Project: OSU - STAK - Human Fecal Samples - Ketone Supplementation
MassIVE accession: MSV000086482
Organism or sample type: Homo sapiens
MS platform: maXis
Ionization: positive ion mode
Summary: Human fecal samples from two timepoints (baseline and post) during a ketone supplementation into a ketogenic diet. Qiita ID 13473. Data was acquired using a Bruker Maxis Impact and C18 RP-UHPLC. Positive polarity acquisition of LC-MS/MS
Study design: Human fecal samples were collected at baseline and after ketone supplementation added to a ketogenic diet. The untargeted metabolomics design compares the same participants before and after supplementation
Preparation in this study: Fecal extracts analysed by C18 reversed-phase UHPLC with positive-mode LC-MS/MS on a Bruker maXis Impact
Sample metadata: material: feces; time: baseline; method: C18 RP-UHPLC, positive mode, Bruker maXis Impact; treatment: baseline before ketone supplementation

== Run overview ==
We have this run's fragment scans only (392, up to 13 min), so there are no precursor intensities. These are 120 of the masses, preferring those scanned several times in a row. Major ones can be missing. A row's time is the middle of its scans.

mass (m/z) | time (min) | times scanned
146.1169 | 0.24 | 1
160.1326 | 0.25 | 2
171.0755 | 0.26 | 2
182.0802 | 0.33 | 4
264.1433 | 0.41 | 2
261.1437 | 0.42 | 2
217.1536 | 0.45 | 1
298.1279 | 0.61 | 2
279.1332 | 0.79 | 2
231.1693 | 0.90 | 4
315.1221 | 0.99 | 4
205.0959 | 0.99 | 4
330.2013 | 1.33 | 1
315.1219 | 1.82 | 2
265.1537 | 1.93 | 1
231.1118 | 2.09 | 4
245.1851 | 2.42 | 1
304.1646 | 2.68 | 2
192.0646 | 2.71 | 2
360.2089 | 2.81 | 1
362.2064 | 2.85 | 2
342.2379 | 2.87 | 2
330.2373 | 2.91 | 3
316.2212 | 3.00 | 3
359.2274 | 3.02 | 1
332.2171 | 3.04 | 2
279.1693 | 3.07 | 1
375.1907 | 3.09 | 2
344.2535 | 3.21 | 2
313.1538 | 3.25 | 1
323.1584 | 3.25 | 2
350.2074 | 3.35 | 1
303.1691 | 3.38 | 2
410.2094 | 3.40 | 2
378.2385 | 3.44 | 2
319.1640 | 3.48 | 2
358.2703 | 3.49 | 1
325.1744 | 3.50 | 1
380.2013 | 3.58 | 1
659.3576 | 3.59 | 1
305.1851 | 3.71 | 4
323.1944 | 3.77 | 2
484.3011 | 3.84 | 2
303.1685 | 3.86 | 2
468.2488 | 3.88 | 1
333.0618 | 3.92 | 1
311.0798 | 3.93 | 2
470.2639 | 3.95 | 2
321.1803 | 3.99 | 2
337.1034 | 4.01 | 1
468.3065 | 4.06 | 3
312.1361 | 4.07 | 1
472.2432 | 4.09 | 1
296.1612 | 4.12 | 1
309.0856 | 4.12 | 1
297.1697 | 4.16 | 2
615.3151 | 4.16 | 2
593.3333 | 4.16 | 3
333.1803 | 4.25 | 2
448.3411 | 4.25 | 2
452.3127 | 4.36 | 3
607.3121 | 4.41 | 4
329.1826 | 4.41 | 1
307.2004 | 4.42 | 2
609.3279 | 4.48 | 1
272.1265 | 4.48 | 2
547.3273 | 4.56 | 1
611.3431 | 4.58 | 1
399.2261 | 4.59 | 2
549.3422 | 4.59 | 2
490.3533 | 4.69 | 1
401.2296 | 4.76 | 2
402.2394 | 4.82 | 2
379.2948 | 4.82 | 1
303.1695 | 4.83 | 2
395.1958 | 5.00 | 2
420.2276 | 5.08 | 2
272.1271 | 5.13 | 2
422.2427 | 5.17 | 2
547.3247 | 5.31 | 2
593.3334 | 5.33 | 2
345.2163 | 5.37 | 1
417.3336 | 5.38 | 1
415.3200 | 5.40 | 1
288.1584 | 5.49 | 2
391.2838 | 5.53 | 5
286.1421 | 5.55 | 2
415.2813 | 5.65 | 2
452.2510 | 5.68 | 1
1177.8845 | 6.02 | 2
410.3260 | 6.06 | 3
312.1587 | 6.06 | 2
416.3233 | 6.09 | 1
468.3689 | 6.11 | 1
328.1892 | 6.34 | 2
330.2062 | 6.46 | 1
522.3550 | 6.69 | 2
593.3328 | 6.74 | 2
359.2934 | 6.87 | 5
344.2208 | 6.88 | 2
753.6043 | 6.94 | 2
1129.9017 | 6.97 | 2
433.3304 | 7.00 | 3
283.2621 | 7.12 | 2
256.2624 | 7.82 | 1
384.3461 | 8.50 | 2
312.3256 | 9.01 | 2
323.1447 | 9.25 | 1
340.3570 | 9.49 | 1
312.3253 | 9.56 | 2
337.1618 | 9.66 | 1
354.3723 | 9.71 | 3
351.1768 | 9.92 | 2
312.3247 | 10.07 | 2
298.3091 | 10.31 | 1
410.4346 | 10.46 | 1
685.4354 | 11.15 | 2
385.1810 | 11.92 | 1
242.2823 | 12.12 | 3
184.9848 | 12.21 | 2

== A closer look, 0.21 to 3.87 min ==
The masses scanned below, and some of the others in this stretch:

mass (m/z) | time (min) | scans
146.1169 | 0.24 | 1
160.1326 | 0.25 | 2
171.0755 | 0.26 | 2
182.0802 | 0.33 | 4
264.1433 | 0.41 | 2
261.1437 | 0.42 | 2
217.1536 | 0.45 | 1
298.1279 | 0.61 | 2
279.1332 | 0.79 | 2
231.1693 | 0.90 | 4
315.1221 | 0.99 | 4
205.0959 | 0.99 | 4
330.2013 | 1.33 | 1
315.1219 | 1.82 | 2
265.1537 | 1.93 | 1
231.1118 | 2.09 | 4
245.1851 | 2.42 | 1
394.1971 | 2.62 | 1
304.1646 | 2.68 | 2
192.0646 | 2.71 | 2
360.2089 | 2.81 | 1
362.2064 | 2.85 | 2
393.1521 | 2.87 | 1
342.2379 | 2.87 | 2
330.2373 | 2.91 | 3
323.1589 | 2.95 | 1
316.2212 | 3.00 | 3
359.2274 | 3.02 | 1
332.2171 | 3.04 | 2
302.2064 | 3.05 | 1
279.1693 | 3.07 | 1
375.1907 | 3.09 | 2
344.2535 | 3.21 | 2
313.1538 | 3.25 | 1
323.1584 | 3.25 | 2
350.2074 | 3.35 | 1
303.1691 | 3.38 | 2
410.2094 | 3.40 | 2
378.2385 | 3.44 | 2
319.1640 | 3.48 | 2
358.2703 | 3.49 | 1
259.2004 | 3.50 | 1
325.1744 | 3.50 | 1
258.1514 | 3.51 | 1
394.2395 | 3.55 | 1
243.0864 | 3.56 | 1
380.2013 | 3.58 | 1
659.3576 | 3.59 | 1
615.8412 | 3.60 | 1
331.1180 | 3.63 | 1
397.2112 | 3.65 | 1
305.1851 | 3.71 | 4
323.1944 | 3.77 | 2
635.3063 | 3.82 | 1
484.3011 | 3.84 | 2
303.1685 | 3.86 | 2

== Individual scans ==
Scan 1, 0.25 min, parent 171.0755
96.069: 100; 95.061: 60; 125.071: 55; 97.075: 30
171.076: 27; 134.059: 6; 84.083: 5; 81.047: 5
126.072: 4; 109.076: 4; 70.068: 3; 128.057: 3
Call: Tentative composition C7H11N2O3+. This spectrum alone may not be enough to confirm it.

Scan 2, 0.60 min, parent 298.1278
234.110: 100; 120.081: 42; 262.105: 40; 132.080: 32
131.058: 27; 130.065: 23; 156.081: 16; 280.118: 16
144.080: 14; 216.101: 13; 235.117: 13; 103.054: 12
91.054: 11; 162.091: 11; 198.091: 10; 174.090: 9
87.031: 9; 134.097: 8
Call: Ion C14H20NO6+, likely [M+H]+ of C14H19NO6; structure open. Class: Carboxylic acids and derivatives.
Chance of each structure for C14H19NO6 [M+H]+: 0.28 O=C(O)C(Cc1ccccc1)NCC1(O)OCC(O)C1O | 0.05 O=CC(NC(Cc1ccccc1)C(=O)O)C(O)C(O)CO (in silico) | 0.03 O=C(O)C(Cc1ccccc1)N=CC(O)C(O)C(O)CO (in silico) | 0.64 other
Annotated peaks: 91.054 = C7H7+ | 103.054 = C8H7+ | 120.081 = C8H10N+ | 130.065 = C9H8N+ | 132.080 = C9H10N+ | 144.080 = C10H10N+ | 156.081 = C11H10N+ | 162.091 = C10H12NO+ | 198.091 = C13H12NO+ | 216.101 = C13H14NO2+ | 262.105 = C14H16NO4+ (2 H2O lost) | 280.118 = C14H18NO5+ (H2O lost)

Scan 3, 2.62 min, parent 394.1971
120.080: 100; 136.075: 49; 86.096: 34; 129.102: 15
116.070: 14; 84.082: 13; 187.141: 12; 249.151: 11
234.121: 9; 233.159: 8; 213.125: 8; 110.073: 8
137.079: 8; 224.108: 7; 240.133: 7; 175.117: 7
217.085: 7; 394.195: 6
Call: Small ions: 129.102 C6H13N2O+, 120.080 C8H10N+, 116.070 C5H10NO2+, 86.096 C5H12N+.

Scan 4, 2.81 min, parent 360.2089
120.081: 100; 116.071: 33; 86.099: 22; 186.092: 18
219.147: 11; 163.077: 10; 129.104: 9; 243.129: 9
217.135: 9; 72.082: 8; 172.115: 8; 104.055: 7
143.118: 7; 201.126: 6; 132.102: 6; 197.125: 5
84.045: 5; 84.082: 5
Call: Small ions: 143.118 C7H15N2O+, 132.102 C6H14NO2+, 120.081 C8H10N+, 116.071 C5H10NO2+.

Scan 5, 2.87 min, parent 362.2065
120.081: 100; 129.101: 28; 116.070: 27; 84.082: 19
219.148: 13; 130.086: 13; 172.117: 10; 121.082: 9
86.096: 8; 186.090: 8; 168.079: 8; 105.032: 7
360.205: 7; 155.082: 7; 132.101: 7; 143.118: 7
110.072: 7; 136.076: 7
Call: Ion C19H28N3O4+, likely [M+H]+ of C19H27N3O4; structure open.
Chance of each structure for C19H27N3O4 [M+H]+: 0.21 Phe-Val-Pro, CC(C)C(NC(=O)C(N)Cc1ccccc1)C(=O)N1CCCC1C(=O)O | 0.08 Val-Phe-Pro, CC(C)C(N)C(=O)NC(Cc1ccccc1)C(=O)N1CCCC1C(=O)O | 0.71 other
Annotated peaks: 86.096 = C5H12N+ | 110.072 = C5H8N3+ | 116.070 = C5H10NO2+ | 120.081 = C8H10N+ | 129.101 = C6H13N2O+ | 130.086 = C6H12NO2+ | 132.101 = C6H14NO2+ | 136.076 = C8H10NO+ | 143.118 = C7H15N2O+ | 155.082 = C7H11N2O2+ | 219.148 = C13H19N2O+

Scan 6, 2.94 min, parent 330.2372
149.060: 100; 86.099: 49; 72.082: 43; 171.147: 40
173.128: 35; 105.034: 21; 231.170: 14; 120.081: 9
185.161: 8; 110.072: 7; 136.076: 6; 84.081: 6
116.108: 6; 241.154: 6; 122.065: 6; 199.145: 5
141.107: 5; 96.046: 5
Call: Composition C16H32N3O4+; not identified further. A better scan would help confirm this.

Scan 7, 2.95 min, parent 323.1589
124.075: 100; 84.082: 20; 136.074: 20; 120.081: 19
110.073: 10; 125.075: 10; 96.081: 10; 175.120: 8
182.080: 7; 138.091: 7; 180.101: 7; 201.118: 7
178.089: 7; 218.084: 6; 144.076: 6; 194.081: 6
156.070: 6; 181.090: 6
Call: Tentative composition C16H23N2O5+.
Annotated peaks: 96.081 = C6H10N+ | 120.081 = C8H10N+ | 124.075 = C7H10NO+ | 138.091 = C8H12NO+ | 180.101 = C10H14NO2+ | 182.080 = C9H12NO3+ | 194.081 = C10H12NO3+

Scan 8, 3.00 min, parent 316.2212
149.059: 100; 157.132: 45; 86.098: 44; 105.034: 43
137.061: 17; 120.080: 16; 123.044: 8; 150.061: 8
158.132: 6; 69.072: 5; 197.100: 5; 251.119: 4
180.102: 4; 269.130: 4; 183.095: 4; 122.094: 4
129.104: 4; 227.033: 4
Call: Not annotated.

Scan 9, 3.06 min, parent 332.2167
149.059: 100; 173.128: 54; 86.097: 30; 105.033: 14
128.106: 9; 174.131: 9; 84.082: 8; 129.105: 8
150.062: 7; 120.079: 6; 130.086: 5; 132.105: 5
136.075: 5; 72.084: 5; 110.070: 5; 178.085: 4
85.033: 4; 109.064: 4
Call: Ion C15H30N3O5+, likely [M+H]+ of C15H29N3O5; structure open. Class: Carboxylic acids and derivatives.
Chance of each structure for C15H29N3O5 [M+H]+: 0.15 Ser-Leu-Leu, CC(C)CC(NC(=O)C(CC(C)C)NC(=O)C(N)CO)C(=O)O | 0.05 Ser-Ile-Leu, CCC(C)C(NC(=O)C(N)CO)C(=O)NC(CC(C)C)C(=O)O | 0.04 Ser-Leu-Ile, CCC(C)C(NC(=O)C(CC(C)C)NC(=O)C(N)CO)C(=O)O | 0.04 Ser-Ile-Ile, CCC(C)C(NC(=O)C(NC(=O)C(N)CO)C(C)CC)C(=O)O | 0.72 other
Annotated peaks: 105.033 = C7H5O+ | 109.064 = C7H9O+ | 110.070 = C5H8N3+ | 128.106 = C7H14NO+ | 130.086 = C6H12NO2+ | 136.075 = C8H10NO+ | 149.059 = C9H9O2+ | 173.128 = C8H17N2O2+ | 178.085 = C10H12NO2+

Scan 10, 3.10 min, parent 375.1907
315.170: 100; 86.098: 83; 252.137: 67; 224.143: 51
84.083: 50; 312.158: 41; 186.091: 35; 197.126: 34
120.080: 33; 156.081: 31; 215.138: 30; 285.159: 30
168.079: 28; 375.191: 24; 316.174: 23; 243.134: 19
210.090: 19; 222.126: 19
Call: Ion C20H27N2O5+, likely [M+H]+ of C20H26N2O5; structure open.
Annotated peaks: 120.080 = C8H10N+ | 156.081 = C11H10N+ | 186.091 = C12H12NO+ | 215.138 = C10H19N2O3+ | 222.126 = C16H16N+ | 224.143 = C16H18N+ | 243.134 = C11H19N2O4+ | 252.137 = C17H18NO+ | 285.159 = C17H21N2O2+ (C3H6O3 lost) | 312.158 = C19H22NO3+ (CH5NO2 lost) | 315.170 = C18H23N2O3+ (C2H4O2 lost) | 375.191 = C20H27N2O5+ precursor

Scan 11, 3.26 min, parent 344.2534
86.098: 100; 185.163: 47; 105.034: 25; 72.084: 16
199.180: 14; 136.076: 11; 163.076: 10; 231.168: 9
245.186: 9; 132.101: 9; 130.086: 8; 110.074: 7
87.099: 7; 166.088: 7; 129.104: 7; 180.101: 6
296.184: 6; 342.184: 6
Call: Composition C17H34N3O4+; not identified further. A better scan would help confirm this. Much of the strong signal is not assigned to this ion.

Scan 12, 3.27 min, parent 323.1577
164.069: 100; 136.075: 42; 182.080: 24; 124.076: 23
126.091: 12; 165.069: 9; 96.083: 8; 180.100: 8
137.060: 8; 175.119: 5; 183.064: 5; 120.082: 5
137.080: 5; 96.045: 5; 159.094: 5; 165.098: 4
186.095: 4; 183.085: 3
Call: Tentative composition C16H23N2O5+.
Annotated peaks: 96.045 = C5H6NO+ | 124.076 = C7H10NO+ | 126.091 = C7H12NO+ | 136.075 = C8H10NO+ | 137.060 = C8H9O2+ | 164.069 = C9H10NO2+ | 165.069 = C13H9+ | 182.080 = C9H12NO3+

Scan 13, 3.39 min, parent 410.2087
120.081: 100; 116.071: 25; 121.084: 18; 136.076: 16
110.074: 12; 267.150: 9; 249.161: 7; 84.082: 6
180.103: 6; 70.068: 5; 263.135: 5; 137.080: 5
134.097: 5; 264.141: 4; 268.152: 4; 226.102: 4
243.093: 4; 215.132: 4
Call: Small ions: 136.076 C8H10NO+, 120.081 C8H10N+, 116.071 C5H10NO2+.

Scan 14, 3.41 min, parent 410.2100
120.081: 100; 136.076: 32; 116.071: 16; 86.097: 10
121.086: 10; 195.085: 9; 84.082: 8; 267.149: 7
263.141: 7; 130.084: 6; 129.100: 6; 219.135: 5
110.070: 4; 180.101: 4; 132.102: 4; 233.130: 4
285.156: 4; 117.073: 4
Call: Small ions: 136.076 C8H10NO+, 120.081 C8H10N+, 116.071 C5H10NO2+.

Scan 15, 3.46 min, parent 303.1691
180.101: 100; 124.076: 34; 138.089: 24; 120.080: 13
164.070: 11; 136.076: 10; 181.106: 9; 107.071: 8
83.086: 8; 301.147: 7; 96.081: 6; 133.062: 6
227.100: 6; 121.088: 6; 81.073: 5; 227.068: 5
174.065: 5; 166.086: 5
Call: Tentative composition C17H23N2O3+. A better scan would help confirm this.
Annotated peaks: 83.086 = C6H11+ | 96.081 = C6H10N+ | 120.080 = C8H10N+ | 136.076 = C8H10NO+ | 164.070 = C9H10NO2+ | 166.086 = C9H12NO2+ | 180.101 = C10H14NO2+

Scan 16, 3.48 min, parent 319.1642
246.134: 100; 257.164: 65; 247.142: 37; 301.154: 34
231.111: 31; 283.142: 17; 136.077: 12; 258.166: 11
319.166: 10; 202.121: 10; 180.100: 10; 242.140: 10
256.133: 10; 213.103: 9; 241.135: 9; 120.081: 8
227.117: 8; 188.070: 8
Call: Ion C17H23N2O4+, likely [M+H]+ of C17H22N2O4; structure open.
Annotated peaks: 120.081 = C8H10N+ | 188.070 = C11H10NO2+ | 227.117 = C14H15N2O+ (C3H8O3 lost) | 246.134 = C14H18N2O2+• | 256.133 = C16H18NO2+ (CH5NO2 lost) | 257.164 = C16H21N2O+ (CH2O3 lost) | 301.154 = C17H21N2O3+ (H2O lost) | 319.166 = C17H23N2O4+ precursor

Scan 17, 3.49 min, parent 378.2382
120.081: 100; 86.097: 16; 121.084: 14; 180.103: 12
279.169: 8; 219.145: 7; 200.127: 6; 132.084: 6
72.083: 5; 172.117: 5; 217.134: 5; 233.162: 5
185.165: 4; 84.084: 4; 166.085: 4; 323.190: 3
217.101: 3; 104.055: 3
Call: [M+H]+ of C20H31N3O4; a weak lead is Phe-Leu-Val, CC(C)CC(NC(=O)C(N)Cc1ccccc1)C(=O)NC(C(=O)O)C(C)C or something close to it.
Annotated peaks: 86.097 = C5H12N+ | 120.081 = C8H10N+ | 200.127 = C10H18NO3+ | 279.169 = C15H23N2O3+ (C5H9NO lost)

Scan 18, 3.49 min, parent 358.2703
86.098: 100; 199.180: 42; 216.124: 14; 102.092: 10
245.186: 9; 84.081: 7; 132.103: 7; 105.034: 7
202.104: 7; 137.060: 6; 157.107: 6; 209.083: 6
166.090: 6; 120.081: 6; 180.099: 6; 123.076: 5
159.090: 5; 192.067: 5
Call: Composition C18H36N3O4+; not identified further. A better scan would help confirm this.

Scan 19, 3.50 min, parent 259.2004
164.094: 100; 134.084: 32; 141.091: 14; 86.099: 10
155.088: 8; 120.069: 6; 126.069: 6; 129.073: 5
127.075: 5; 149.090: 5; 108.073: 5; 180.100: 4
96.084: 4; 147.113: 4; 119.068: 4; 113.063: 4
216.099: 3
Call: Formula candidates: C13H27N2O3+ 0.09. Small ions: 141.091 C8H13O2+.

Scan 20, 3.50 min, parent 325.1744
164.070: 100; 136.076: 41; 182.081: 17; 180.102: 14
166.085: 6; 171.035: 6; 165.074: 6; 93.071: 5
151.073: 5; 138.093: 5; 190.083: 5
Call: Tentative composition C16H25N2O5+. Another ion of the same compound would help confirm this.
Annotated peaks: 136.076 = C8H10NO+ | 164.070 = C9H10NO2+ | 166.085 = C9H12NO2+ | 180.102 = C10H14NO2+ | 182.081 = C9H12NO3+

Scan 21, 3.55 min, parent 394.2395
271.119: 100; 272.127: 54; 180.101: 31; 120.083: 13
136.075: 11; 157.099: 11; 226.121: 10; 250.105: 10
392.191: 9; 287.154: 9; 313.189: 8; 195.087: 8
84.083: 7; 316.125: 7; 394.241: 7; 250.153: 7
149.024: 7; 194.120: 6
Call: Unassigned.

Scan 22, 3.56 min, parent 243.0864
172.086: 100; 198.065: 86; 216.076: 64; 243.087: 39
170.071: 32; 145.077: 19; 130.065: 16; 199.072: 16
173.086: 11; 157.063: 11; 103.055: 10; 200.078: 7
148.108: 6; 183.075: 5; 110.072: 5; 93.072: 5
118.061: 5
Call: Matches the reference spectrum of lumichrome. Formula C12H10N4O2, ion [M+H]+, structure Cc1cc2nc3[nH]c(=O)[nH]c(=O)c3nc2cc1C. Regioisomers cannot be ruled out by MS2. Belongs to Organoheterocyclic compounds / Pteridines and derivatives.
Annotated peaks: 130.065 = C9H8N+ | 157.063 = C9H7N3+• | 170.071 = C10H8N3+ (C2H3NO2 lost) | 172.086 = C10H10N3+ (C2HNO2 lost) | 198.065 = C11H8N3O+ (CH3NO lost) | 216.076 = C11H10N3O2+ (HCN lost) | 243.087 = C12H11N4O2+ precursor

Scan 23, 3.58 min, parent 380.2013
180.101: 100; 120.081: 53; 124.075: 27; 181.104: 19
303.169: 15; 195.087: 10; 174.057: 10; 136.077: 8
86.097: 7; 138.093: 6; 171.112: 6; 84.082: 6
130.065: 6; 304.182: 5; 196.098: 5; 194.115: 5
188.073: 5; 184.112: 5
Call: Small ions: 130.065 C9H8N+, 120.081 C8H10N+, 86.097 C5H12N+.

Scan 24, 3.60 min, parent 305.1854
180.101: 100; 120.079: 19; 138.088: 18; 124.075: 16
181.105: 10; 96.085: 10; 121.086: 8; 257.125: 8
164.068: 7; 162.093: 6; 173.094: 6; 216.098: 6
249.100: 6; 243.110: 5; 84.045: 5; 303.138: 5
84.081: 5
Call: Composition C17H25N2O3+; not identified further. A better scan would help confirm this.
Annotated peaks: 84.045 = C4H6NO+ | 84.081 = C5H10N+ | 121.086 = C5H13O3+ | 124.075 = C7H10NO+ | 180.101 = C10H14NO2+

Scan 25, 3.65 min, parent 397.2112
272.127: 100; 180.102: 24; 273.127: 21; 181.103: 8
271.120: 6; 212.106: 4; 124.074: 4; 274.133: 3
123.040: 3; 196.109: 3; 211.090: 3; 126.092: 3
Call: Composition C23H29N2O4+; not identified further.
Annotated peaks: 180.102 = C10H14NO2+ | 212.106 = C14H14NO+ | 272.127 = C16H18NO3+ | 273.127 = C20H17O+

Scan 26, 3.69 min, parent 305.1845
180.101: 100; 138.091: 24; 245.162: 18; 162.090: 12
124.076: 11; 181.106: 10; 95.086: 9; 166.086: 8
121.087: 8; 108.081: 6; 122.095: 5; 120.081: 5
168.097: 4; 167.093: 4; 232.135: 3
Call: Ion C17H25N2O3+, likely [M+H]+ of C17H24N2O3; structure open. A better scan would help confirm this.
Annotated peaks: 108.081 = C7H10N+ | 120.081 = C8H10N+ | 124.076 = C7H10NO+ | 138.091 = C8H12NO+ | 162.090 = C10H12NO+ | 166.086 = C9H12NO2+ | 180.101 = C10H14NO2+

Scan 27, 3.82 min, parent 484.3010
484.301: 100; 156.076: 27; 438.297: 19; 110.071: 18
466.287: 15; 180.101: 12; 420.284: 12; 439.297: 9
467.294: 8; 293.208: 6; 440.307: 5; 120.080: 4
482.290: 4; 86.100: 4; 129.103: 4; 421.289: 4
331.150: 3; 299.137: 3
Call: Formula candidates: C24H42N3O7+ 0.39. Losses from the precursor: CH2O2 to 438.297, CH2O2 + H2O to 420.284. Small ions: 156.076 C6H10N3O2+, 129.103 C6H13N2O+, 120.080 C8H10N+.

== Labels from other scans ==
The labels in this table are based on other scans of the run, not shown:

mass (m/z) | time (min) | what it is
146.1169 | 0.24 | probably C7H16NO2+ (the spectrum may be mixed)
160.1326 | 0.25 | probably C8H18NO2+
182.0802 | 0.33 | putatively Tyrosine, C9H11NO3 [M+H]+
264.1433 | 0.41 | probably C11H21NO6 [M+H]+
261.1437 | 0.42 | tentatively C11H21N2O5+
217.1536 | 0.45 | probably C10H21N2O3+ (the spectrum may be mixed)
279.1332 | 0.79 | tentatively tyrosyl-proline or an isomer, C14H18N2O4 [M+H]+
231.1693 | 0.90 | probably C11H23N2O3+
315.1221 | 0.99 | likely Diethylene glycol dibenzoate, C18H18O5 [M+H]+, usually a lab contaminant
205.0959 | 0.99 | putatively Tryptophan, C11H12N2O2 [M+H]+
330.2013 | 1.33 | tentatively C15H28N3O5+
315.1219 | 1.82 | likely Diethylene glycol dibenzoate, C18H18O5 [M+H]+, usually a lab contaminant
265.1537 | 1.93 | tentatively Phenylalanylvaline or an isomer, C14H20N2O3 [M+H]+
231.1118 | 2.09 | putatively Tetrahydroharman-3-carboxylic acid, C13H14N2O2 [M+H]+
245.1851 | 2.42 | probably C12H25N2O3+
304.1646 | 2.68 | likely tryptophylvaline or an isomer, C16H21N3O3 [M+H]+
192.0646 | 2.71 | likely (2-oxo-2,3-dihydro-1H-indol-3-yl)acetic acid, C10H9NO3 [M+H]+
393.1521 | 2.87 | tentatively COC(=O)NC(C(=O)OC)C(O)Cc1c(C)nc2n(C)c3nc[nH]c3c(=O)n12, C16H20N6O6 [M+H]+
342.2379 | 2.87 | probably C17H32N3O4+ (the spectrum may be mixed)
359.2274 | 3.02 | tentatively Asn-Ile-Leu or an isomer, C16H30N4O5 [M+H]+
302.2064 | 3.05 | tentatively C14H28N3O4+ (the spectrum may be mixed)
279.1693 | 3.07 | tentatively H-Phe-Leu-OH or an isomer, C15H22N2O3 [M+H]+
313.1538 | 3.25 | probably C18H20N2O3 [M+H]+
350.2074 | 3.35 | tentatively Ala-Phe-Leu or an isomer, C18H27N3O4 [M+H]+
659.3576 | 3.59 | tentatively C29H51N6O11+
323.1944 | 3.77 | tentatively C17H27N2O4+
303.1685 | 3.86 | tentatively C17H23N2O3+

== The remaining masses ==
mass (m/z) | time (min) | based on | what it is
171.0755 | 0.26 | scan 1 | tentatively C7H11N2O3+
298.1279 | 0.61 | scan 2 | probably C14H19NO6 [M+H]+
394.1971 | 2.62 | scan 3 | unknown
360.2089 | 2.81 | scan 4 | unknown
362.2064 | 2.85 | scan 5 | probably C19H27N3O4 [M+H]+
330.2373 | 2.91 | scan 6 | probably C16H32N3O4+
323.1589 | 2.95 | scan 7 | tentatively C16H23N2O5+
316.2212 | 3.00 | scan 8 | unknown
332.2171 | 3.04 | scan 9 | probably C15H29N3O5 [M+H]+
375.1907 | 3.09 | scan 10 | probably C20H26N2O5 [M+H]+
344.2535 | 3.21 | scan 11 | probably C17H34N3O4+ (the spectrum may be mixed)
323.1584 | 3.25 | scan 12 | tentatively C16H23N2O5+
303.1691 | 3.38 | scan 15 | tentatively C17H23N2O3+
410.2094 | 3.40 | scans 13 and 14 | unknown
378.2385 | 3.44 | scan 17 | tentatively Phe-Leu-Val or an isomer, C20H31N3O4 [M+H]+
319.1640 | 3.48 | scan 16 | probably C17H22N2O4 [M+H]+
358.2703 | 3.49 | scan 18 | probably C18H36N3O4+
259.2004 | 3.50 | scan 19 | unknown
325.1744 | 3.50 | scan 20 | tentatively C16H25N2O5+
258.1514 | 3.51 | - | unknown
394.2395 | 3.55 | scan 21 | unknown
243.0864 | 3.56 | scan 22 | putatively lumichrome, C12H10N4O2 [M+H]+
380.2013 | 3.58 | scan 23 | unknown
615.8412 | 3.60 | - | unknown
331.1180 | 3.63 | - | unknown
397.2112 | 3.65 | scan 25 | C23H29N2O4+
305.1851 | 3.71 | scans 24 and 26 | probably C17H24N2O3 [M+H]+
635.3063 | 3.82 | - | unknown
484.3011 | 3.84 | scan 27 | unknown